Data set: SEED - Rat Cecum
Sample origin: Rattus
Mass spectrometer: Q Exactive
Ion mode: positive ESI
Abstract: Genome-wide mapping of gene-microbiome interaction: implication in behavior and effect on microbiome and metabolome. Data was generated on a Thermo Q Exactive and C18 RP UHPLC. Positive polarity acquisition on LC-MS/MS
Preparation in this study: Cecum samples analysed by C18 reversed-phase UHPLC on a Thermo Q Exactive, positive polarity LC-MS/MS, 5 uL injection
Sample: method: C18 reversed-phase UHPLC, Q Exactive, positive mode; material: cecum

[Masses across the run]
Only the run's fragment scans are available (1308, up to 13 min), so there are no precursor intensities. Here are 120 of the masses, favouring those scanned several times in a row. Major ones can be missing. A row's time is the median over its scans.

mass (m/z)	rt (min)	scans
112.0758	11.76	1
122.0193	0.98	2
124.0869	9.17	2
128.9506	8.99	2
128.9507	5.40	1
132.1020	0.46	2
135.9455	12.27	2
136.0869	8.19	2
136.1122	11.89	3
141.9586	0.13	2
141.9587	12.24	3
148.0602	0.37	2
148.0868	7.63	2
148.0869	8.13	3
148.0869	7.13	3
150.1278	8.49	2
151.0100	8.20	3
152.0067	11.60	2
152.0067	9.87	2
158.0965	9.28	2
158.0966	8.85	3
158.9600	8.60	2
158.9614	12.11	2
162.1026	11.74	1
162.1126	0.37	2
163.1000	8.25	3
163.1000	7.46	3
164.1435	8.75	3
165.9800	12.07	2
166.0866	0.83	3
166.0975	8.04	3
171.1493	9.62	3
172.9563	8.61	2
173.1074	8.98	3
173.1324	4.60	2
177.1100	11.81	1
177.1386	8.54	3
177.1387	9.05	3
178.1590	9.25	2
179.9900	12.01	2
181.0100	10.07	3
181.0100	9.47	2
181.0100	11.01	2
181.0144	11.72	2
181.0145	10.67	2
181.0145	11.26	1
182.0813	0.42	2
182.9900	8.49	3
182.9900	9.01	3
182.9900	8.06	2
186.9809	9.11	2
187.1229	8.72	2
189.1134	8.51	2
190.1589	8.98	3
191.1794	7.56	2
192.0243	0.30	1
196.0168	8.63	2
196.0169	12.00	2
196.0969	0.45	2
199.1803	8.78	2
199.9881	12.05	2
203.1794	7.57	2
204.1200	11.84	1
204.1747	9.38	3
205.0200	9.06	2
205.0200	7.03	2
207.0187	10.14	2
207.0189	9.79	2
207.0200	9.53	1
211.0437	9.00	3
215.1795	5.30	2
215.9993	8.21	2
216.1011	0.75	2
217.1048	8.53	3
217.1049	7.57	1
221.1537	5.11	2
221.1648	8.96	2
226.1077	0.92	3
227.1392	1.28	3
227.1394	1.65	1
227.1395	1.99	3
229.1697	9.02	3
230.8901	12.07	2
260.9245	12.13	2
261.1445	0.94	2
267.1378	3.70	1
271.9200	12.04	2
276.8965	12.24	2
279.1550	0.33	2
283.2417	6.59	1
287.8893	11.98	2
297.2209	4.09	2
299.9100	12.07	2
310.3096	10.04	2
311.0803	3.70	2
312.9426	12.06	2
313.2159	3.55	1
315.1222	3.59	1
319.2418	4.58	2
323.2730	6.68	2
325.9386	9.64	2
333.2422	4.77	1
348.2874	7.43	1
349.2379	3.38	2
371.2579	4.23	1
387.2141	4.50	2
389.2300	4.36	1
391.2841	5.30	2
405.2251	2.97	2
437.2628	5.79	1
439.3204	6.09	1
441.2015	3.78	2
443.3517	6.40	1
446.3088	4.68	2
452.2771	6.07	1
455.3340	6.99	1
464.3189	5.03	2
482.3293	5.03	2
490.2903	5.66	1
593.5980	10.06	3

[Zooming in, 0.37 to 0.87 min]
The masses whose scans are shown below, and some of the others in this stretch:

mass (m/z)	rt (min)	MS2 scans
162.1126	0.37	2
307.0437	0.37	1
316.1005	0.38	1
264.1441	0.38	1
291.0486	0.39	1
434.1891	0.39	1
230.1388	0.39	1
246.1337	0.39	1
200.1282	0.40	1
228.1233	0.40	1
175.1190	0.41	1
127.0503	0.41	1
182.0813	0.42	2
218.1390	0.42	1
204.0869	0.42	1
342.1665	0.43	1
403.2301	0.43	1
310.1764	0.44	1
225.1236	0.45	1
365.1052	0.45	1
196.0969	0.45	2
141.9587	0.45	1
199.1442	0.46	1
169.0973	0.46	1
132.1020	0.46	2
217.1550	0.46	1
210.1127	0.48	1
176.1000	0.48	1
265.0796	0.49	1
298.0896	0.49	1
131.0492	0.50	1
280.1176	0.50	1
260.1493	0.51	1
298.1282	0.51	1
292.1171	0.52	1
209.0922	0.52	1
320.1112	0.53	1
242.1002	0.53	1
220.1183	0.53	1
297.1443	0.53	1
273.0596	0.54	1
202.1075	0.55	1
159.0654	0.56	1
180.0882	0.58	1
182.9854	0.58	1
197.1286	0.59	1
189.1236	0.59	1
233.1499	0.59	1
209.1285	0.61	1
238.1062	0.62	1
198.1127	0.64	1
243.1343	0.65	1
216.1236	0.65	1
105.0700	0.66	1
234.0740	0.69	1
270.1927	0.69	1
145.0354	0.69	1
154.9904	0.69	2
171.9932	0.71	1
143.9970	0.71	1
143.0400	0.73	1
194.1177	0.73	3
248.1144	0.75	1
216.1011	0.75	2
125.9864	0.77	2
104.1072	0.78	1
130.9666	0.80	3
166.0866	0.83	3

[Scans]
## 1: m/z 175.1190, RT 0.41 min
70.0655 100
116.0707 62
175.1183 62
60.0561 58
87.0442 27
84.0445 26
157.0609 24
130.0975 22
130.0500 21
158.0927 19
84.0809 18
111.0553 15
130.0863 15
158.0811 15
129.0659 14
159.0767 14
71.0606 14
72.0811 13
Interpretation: Composition C6H15N4O2+; not identified further. Likely class: Carboxylic acids and derivatives.
Assigned peaks:
175.1183 C6H15N4O2+ (precursor)
158.0927 C6H12N3O2+ (loss of NH3)
130.0975 C5H12N3O+ (loss of CH3NO)
129.0659 C5H9N2O2+ (loss of CH6N2)
116.0707 C5H10NO2+ (loss of CH5N3)
111.0553 C5H7N2O+
87.0442 C4H7O2+ (loss of C2H8N4)
84.0809 C5H10N+ (loss of CH5N3O2)
84.0445 C4H6NO+ (loss of C2H9N3O)
72.0811 C4H10N+
71.0606 C3H7N2+
70.0655 C4H8N+

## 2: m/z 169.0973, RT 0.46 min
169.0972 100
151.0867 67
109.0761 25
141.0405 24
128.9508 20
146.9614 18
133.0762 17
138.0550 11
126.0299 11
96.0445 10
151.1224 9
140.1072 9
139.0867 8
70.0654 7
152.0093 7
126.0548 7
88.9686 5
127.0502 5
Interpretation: Ion C8H13N2O2+, likely [M+H]+ of C8H12N2O2; structure open.
Assigned peaks:
169.0972 C8H13N2O2+ (precursor)
151.0867 C8H11N2O+ (loss of H2O)
139.0867 C7H11N2O+ (loss of CH2O)
138.0550 C7H8NO2+ (loss of CH5N)
133.0762 C8H9N2+ (loss of 2 H2O)
127.0502 C5H7N2O2+ (loss of C3H6)
126.0548 C6H8NO2+ (loss of C2H5N)
109.0761 C6H9N2+ (loss of C2H4O2)
96.0445 C5H6NO+ (loss of C3H7NO)
70.0654 C4H8N+ (loss of C4H5NO2)

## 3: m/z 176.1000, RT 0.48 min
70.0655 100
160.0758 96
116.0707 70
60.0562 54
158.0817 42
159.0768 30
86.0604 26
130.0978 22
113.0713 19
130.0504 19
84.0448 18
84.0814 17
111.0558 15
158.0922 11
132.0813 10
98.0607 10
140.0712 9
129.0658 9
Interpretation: Formula: undetermined. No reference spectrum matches.

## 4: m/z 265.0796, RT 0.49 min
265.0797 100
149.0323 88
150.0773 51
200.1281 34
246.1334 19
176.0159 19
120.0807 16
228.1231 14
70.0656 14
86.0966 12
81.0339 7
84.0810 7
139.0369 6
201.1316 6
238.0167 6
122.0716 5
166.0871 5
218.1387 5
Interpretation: [M+Na]+ of C10H14N2O5; best candidate, uncertain: Thymidine, Cc1cn(C2CC(O)C(CO)O2)c(=O)[nH]c1=O. Likely class: Pyrimidine nucleosides.
Assigned peaks:
265.0797 C10H14N2NaO5+ (precursor)
166.0871 C9H12NO2+ (loss of CH2NNaO3)
149.0323 C5H6N2NaO2+
139.0369 C5H8NaO3+
120.0807 C8H10N+
86.0966 C5H12N+
84.0810 C5H10N+
81.0339 C5H5O+
70.0656 C4H8N+
Structure candidates for C10H14N2O5 [M+Na]+, most likely first:
Thymidine, Cc1cn(C2CC(O)C(CO)O2)c(=O)[nH]c1=O, p=0.50
Cc1cn(C2OCC(O)C2CO)c(=O)nc1O, p=0.07
other, p=0.43

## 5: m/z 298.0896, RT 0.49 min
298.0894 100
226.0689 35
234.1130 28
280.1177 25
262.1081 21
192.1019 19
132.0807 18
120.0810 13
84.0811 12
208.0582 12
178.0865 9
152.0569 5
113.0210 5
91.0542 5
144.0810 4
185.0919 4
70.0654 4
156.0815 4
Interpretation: Ion C11H17NNaO7+, likely [M+Na]+ of C11H17NO7; structure open. A better scan would help confirm this.
Assigned peaks:
298.0894 C11H17NNaO7+ (precursor)
226.0689 C8H13NNaO5+ (loss of C3H4O2)
208.0582 C8H11NNaO4+ (loss of C3H6O3)
178.0865 C10H12NO2+
156.0815 C11H10N+
144.0810 C10H10N+
132.0807 C9H10N+
120.0810 C8H10N+
113.0210 C3H6NaO3+
91.0542 C7H7+
84.0811 C5H10N+
70.0654 C4H8N+
Structure candidates for C11H17NO7 [M+Na]+, most likely first:
CC(O)=NC1C2OCC(O2)C(O)C1OC(C)C(=O)O, p=0.43
CC(=O)NC1C2COC(O2)C(O)C1OC(C)C(=O)O, p=0.04
other, p=0.53

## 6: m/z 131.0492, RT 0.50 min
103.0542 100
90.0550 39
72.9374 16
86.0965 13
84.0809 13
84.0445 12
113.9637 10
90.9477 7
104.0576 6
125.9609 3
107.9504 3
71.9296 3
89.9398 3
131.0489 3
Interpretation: Losses from the precursor: CO to 103.0542. By mass alone: 103.0542 C8H7+, 84.0809 C5H10N+. Formula: undetermined. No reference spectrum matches.

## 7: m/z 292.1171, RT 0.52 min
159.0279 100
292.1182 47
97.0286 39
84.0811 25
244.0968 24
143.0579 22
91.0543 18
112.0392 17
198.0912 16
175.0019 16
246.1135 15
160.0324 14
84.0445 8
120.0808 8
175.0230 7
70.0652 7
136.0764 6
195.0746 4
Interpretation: Tentative composition C15H18NO5+. A better scan would help confirm this.
Assigned peaks:
292.1182 C15H18NO5+ (precursor)
246.1135 C14H16NO3+ (loss of CH2O2)
244.0968 C14H14NO3+ (loss of CH4O2)
198.0912 C13H12NO+ (loss of C2H6O4)
159.0279 C6H7O5+
136.0764 C8H10NO+
120.0808 C8H10N+
112.0392 C5H6NO2+
97.0286 C5H5O2+
91.0543 C7H7+
84.0811 C5H10N+
84.0445 C4H6NO+
70.0652 C4H8N+

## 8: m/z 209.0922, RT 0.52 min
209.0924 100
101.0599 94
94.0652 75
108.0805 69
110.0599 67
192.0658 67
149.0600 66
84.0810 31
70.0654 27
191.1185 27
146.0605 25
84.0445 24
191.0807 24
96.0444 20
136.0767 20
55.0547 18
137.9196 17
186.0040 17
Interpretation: Likely Kynurenine, Nc1ccccc1C(=O)CC(N)C(=O)O (C10H12N2O3, [M+H]+).
Assigned peaks:
209.0924 C10H13N2O3+ (precursor)
192.0658 C10H10NO3+ (loss of NH3)
191.0807 C10H11N2O2+ (loss of H2O)
149.0600 C9H9O2+ (loss of CH4N2O)
146.0605 C9H8NO+ (loss of CH5NO2)
136.0767 C8H10NO+ (*CC(=O)c1ccccc1N)
110.0599 C6H8NO+ (loss of C4H5NO2)
108.0805 C7H10N+
101.0599 C5H9O2+
96.0444 C5H6NO+
94.0652 C6H8N+ (*c1ccccc1N)
84.0810 C5H10N+
84.0445 C4H6NO+
70.0654 C4H8N+
55.0547 C4H7+
Structure candidates for C10H12N2O3 [M+H]+, most likely first:
Kynurenine, Nc1ccccc1C(=O)CC(N)C(=O)O, p=0.82
other, p=0.18

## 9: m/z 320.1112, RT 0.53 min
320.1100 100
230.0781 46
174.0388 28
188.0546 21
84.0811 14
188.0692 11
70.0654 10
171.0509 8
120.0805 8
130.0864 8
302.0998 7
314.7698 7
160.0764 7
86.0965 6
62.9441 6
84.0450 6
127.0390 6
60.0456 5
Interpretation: Ion C14H19NNaO6+, likely [M+Na]+ of C14H19NO6; structure open.
Assigned peaks:
320.1100 C14H19NNaO6+ (precursor)
302.0998 C14H17NNaO5+ (loss of H2O)
230.0781 C11H13NNaO3+ (loss of C3H6O3)
188.0692 C9H11NNaO2+
188.0546 C7H10NO5+
174.0388 C6H8NO5+
160.0764 C10H10NO+
130.0864 C6H12NO2+
127.0390 C6H7O3+
120.0805 C8H10N+
86.0965 C5H12N+
84.0811 C5H10N+
84.0450 C4H6NO+
70.0654 C4H8N+
Structure candidates for C14H19NO6 [M+Na]+, most likely first:
O=C(O)C(Cc1ccccc1)NC1OC(CO)C(O)C1O, p=0.09
O=C(O)C(Cc1ccccc1)NCC(O)=C(O)C(O)CO, p=0.04
other, p=0.87

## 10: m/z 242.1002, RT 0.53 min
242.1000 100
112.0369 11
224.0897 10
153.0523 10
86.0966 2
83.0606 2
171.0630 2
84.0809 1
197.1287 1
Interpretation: Likely pantothenic acid, CC(C)(CO)C(O)C(=O)NCCC(=O)O (C9H17NO5, [M+Na]+).
Assigned peaks:
242.1000 C9H17NNaO5+ (precursor)
224.0897 C9H15NNaO4+ (loss of H2O)
171.0630 C6H12NaO4+ (loss of C3H5NO)
153.0523 C6H10NaO3+ (loss of C3H7NO2)
112.0369 C3H7NNaO2+
86.0966 C5H12N+
84.0809 C5H10N+
Structure candidates for C9H17NO5 [M+Na]+, most likely first:
pantothenic acid, CC(C)(CO)C(O)C(=O)NCCC(=O)O, p=0.84
other, p=0.16

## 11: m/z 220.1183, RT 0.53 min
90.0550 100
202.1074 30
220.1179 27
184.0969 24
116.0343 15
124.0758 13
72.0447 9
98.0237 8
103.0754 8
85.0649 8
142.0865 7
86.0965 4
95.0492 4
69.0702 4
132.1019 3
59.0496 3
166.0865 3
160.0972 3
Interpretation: Comes out with scan 10, and the two masses fit one molecule, C9H17NO5, as [M+Na]+ there and [M+H]+ here. C9H17NO5, seen as [M+H]+. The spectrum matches pantothenic acid, CC(C)(CO)C(O)C(=O)NCCC(=O)O (MSI level 2).
Assigned peaks:
220.1179 C9H18NO5+ (precursor)
202.1074 C9H16NO4+ (loss of H2O)
184.0969 C9H14NO3+ (loss of 2 H2O)
166.0865 C9H12NO2+ (loss of 3 H2O)
160.0972 C7H14NO3+ (*CNC(=O)C(O)C(C)(C)CO)
142.0865 C7H12NO2+ (loss of C2H6O3)
124.0758 C7H10NO+
116.0343 C4H6NO3+ (*C(=O)NCCC(=O)O)
103.0754 C5H11O2+ (*C(O)C(C)(C)CO)
98.0237 C4H4NO2+
95.0492 C6H7O+
90.0550 C3H8NO2+
86.0965 C5H12N+
85.0649 C5H9O+
72.0447 C3H6NO+
69.0702 C5H9+
59.0496 C3H7O+

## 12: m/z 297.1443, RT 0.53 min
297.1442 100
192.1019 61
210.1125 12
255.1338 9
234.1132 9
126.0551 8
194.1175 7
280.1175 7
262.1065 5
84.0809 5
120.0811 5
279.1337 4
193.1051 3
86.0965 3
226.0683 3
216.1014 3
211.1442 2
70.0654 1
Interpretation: Composition C14H21N2O5+; not identified further. A better scan would help confirm this.
Assigned peaks:
297.1442 C14H21N2O5+ (precursor)
280.1175 C14H18NO5+ (loss of NH3)
279.1337 C14H19N2O4+ (loss of H2O)
262.1065 C14H16NO4+ (loss of H2O + NH3)
255.1338 C12H19N2O4+ (loss of C2H2O)
234.1132 C13H16NO3+ (loss of CH5NO2)
216.1014 C13H14NO2+
210.1125 C11H16NO3+ (loss of C3H5NO2)
194.1175 C11H16NO2+
192.1019 C11H14NO2+
126.0551 C6H8NO2+
120.0811 C8H10N+
86.0965 C5H12N+
84.0809 C5H10N+
Structure candidates for C14H20N2O5 [M+H]+, most likely first:
CC(=O)NC(CCCCn1cc(O)c(=O)cc1C)C(=O)O (in silico), p=0.10
CC(=O)NC(CCCCn1ccc(=O)c(O)c1C)C(=O)O (in silico), p=0.04
CC(=O)NC(CCCCNCC(=O)c1ccco1)C(=O)O (in silico), p=0.04
other, p=0.82

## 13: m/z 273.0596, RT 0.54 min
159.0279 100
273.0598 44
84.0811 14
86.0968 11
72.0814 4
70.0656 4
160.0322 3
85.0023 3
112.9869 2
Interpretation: Ion C10H10N4NaO4+, likely [M+Na]+ of C10H10N4O4; structure open.
Assigned peaks:
273.0598 C10H10N4NaO4+ (precursor)
159.0279 C5H4N4NaO+
70.0656 C4H8N+
Structure candidates for C10H10N4O4 [M+Na]+, most likely first:
O=c1[nH]cnc2c1ncn2C1OC(CO)C2OC21, p=0.09
O=c1[nH]cnc2c1ncn2C1OC(CO)=CC1O, p=0.03
other, p=0.88

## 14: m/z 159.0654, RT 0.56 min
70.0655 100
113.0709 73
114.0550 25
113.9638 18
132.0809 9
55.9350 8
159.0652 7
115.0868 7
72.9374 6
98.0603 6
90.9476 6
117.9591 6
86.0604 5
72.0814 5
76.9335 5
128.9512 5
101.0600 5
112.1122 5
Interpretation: By mass alone: 114.0550 C5H8NO2+, 113.0709 C5H9N2O+, 98.0603 C5H8NO+, 86.0604 C4H8NO+. Formula: undetermined. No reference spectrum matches.

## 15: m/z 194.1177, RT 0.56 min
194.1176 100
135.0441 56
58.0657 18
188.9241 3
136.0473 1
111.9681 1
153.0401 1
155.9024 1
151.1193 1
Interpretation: [M]+ of C11H16NO2; best candidate, uncertain: (4-carboxyphenyl)methyl-trimethylazanium, C[N+](C)(C)Cc1ccc(C(=O)O)cc1.
Assigned peaks:
194.1176 C11H16NO2+ (precursor)
135.0441 C8H7O2+ (loss of C3H9N)
58.0657 C3H8N+
Structure candidates for C11H16NO2 [M]+, most likely first:
(4-carboxyphenyl)methyl-trimethylazanium, C[N+](C)(C)Cc1ccc(C(=O)O)cc1, p=0.57
(3-carboxyphenyl)methyl-trimethylazanium, C[N+](C)(C)Cc1cccc(C(=O)O)c1, p=0.06
other, p=0.37

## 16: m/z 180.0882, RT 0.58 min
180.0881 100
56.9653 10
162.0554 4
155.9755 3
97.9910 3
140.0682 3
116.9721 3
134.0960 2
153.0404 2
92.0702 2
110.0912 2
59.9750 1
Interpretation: By mass alone: 134.0960 C9H12N+, 92.0702 C3H10NO2+. Formula: undetermined. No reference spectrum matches.

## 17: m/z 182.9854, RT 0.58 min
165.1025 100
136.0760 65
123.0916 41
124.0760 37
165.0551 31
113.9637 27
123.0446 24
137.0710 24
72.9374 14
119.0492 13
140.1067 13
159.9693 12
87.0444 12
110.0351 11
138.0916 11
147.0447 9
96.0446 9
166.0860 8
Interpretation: Reads as iron adduct ion (FeC5H7N2O2+). A better scan would help confirm this.

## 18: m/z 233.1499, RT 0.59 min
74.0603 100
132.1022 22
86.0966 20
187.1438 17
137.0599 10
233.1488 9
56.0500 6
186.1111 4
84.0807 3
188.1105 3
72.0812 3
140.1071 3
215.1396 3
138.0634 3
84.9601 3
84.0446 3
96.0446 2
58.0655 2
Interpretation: Ion C10H21N2O4+, likely [M+H]+ of C10H20N2O4; structure open.
Assigned peaks:
233.1488 C10H21N2O4+ (precursor)
187.1438 C9H19N2O2+ (loss of CH2O2)
137.0599 C8H9O2+
132.1022 C6H14NO2+
86.0966 C5H12N+
74.0603 C3H8NO+
56.0500 C3H6N+

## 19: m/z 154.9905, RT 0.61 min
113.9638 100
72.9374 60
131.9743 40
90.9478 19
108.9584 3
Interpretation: Likely inorganic or metal-containing ion.

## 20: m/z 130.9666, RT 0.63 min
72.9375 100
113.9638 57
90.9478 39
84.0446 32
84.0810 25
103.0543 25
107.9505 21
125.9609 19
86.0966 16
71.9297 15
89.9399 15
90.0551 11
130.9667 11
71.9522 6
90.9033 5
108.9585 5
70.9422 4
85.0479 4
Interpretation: Reads as iron adduct ion (FeC2H5NO2+).

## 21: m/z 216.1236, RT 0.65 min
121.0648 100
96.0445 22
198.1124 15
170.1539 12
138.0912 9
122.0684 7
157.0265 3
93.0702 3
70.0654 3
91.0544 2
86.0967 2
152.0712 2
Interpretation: Ion C10H18NO4+, likely [M+H]+ of C10H17NO4; structure open.
Assigned peaks:
198.1124 C10H16NO3+ (loss of H2O)
138.0912 C8H12NO+ (loss of C2H6O3)
121.0648 C8H9O+
96.0445 C5H6NO+

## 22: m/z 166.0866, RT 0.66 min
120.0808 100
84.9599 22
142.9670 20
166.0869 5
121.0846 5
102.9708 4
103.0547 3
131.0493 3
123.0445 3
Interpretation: Ion C9H12NO2+, likely [M+H]+ of C9H11NO2; structure open. A better scan would help confirm this.
Assigned peaks:
166.0869 C9H12NO2+ (precursor)
120.0808 C8H10N+ (loss of CH2O2)

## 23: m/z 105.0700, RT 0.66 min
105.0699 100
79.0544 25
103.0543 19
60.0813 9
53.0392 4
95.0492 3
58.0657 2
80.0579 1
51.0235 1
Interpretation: Composition C8H9+; not identified further.

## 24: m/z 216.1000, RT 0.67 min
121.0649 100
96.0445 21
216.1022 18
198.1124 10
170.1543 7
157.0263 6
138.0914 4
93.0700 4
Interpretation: Ion C13H14NO2+, likely [M+H]+ of C13H13NO2; structure open.
Assigned peaks:
216.1022 C13H14NO2+ (precursor)
121.0649 C8H9O+ (loss of C5H5NO)
96.0445 C5H6NO+
93.0700 C7H9+

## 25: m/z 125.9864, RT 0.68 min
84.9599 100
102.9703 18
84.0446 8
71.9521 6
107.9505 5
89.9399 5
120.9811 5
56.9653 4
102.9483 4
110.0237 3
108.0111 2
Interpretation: Reads as calcium adduct ion (CaC3H4NO2+).

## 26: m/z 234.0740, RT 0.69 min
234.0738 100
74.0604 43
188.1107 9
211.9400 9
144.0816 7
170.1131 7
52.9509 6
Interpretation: By mass alone: 74.0604 C3H8NO+. Candidate ion formulas, none certain: C10H11F3NO2+, score 0.14. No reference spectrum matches.

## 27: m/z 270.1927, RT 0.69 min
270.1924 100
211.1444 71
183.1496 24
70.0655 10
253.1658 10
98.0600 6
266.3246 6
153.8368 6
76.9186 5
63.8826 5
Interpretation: Tentatively cyclo(L-Leu-Arg), CC(C)CC1NC(=O)C(CCCNC(=N)N)NC1=O or a related isomer (C12H23N5O2, [M+H]+).
Assigned peaks:
270.1924 C12H24N5O2+ (precursor)
253.1658 C12H21N4O2+ (loss of NH3)
211.1444 C11H19N2O2+ (loss of CH5N3)
183.1496 C10H19N2O+ (loss of C2H5N3O)
98.0600 C5H8NO+
70.0655 C4H8N+
Structure candidates for C12H23N5O2 [M+H]+, most likely first:
cyclo(L-Leu-Arg), CC(C)CC1NC(=O)C(CCCNC(=N)N)NC1=O, p=0.44
CCC(C)C1NC(=O)C(CCCNC(=N)N)NC1=O (in silico), p=0.07
other, p=0.49

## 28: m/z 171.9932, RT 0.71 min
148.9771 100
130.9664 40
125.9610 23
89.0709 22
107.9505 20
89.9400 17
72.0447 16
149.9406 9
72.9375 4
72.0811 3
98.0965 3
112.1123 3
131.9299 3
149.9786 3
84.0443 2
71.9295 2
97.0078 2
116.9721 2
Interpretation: Likely inorganic or metal-containing ion.

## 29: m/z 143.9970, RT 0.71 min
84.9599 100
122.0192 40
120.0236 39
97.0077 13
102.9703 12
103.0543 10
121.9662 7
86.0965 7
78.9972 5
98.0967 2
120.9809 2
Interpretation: Likely inorganic or metal-containing ion. A better scan would help confirm this.

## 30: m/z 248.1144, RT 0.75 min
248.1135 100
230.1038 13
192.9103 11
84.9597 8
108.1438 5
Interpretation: Tentative composition C11H14N5O2+. A better scan would help confirm this.

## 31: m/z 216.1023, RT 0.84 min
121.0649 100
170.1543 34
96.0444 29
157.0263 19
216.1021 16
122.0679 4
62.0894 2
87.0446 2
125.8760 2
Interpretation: Ion C13H14NO2+, likely [M+H]+ of C13H13NO2; structure open.
Assigned peaks:
216.1021 C13H14NO2+ (precursor)
121.0649 C8H9O+ (loss of C5H5NO)
96.0444 C5H6NO+

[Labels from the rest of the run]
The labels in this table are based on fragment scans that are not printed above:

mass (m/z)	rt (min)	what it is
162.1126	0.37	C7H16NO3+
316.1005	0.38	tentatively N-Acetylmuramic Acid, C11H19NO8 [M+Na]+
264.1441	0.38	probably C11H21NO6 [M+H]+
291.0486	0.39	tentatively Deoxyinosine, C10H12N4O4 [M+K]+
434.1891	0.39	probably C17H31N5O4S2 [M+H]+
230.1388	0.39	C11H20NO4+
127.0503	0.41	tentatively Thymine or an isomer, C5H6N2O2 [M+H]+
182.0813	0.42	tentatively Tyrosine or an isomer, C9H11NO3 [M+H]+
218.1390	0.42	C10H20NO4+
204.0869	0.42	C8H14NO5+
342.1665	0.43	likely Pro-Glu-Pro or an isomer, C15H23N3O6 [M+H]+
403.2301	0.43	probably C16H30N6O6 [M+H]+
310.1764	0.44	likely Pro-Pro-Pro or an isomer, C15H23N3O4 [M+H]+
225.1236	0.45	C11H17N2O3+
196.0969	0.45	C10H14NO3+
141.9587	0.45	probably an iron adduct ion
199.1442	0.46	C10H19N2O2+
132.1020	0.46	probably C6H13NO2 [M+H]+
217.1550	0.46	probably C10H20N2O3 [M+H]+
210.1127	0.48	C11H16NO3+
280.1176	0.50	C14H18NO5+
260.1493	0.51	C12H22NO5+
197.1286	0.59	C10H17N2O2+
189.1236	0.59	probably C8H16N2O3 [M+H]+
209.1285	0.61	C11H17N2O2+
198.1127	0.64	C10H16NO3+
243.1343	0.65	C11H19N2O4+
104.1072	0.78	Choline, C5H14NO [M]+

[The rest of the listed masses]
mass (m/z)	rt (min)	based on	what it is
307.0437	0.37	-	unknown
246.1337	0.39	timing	probably [M+H-H2O]+ of the molecule that gives 264.1441 (C11H21NO6)
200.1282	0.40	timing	probably [M+H-NH3]+ of the molecule that gives 217.1550 (C10H20N2O3)
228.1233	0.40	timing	probably [M+H-2H2O]+ of the molecule that gives 264.1441 (C11H21NO6)
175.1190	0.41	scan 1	C6H15N4O2+
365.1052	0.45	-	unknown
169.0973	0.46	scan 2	probably C8H12N2O2 [M+H]+
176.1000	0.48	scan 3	unknown
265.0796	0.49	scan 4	tentatively Thymidine, C10H14N2O5 [M+Na]+
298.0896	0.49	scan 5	probably C11H17NO7 [M+Na]+
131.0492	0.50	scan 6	unknown
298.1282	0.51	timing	probably [M+H]+ of the molecule that gives 320.1112 (C14H19NO6)
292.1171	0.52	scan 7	tentatively C15H18NO5+
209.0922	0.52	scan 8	likely Kynurenine, C10H12N2O3 [M+H]+
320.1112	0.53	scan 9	probably C14H19NO6 [M+Na]+
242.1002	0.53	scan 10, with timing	probably [M+Na]+ of the molecule that gives 220.1183 (putatively pantothenic acid)
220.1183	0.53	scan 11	putatively pantothenic acid, C9H17NO5 [M+H]+
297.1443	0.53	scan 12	probably C14H21N2O5+
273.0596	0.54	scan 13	probably C10H10N4O4 [M+Na]+
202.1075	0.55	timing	probably [M+H-H2O]+ of the molecule that gives 220.1183 (putatively pantothenic acid)
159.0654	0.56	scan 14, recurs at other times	unknown (perhaps background, or a peak's tail)
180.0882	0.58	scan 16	unknown
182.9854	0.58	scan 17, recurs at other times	probably an iron adduct ion (perhaps background, or a peak's tail)
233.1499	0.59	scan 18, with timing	probably [M+NH4]+ of the molecule that gives 216.1236 (C10H17NO4)
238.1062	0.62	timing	probably [M+Na]+ of the molecule that gives 216.1236 (C10H17NO4)
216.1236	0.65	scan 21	probably C10H17NO4 [M+H]+
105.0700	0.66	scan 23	probably C8H9+
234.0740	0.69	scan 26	unknown
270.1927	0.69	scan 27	tentatively cyclo(L-Leu-Arg) or an isomer, C12H23N5O2 [M+H]+
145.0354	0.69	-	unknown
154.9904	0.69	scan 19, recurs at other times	probably an inorganic or metal-containing ion (perhaps background, or a peak's tail)
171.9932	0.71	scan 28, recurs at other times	probably an inorganic or metal-containing ion (perhaps background, or a peak's tail)
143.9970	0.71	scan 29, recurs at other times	probably an inorganic or metal-containing ion (perhaps background, or a peak's tail)
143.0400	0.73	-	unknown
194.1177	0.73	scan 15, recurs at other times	tentatively (4-carboxyphenyl)methyl-trimethylazanium, C11H16NO2 [M]+, usually a lab contaminant (perhaps background, or a peak's tail)
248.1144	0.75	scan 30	tentatively C11H14N5O2+
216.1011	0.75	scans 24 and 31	probably C13H13NO2 [M+H]+
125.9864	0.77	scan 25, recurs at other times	probably a calcium adduct ion (perhaps background, or a peak's tail)
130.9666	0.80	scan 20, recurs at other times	probably an iron adduct ion (perhaps background, or a peak's tail)
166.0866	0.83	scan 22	probably C9H11NO2 [M+H]+

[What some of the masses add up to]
- At 0.38 min, 3 masses probably come from one molecule, C11H21NO6: 264.1441 [M+H]+, 246.1337 [M+H-H2O]+ and 228.1233 [M+H-2H2O]+.
- At 0.46 min, 2 masses probably come from one molecule, C10H20N2O3: 217.1550 [M+H]+ and 200.1282 [M+H-NH3]+.
- At 0.53 min, 2 masses probably come from one molecule, C14H19NO6: 320.1112 [M+Na]+ and 298.1282 [M+H]+.
- At 0.53 min, 3 masses probably come from one molecule, putatively pantothenic acid (C9H17NO5): 220.1183 [M+H]+, 242.1002 [M+Na]+ and 202.1075 [M+H-H2O]+.
- At 0.65 min, 3 masses probably come from one molecule, C10H17NO4: 216.1236 [M+H]+, 238.1062 [M+Na]+ and 233.1499 [M+NH4]+.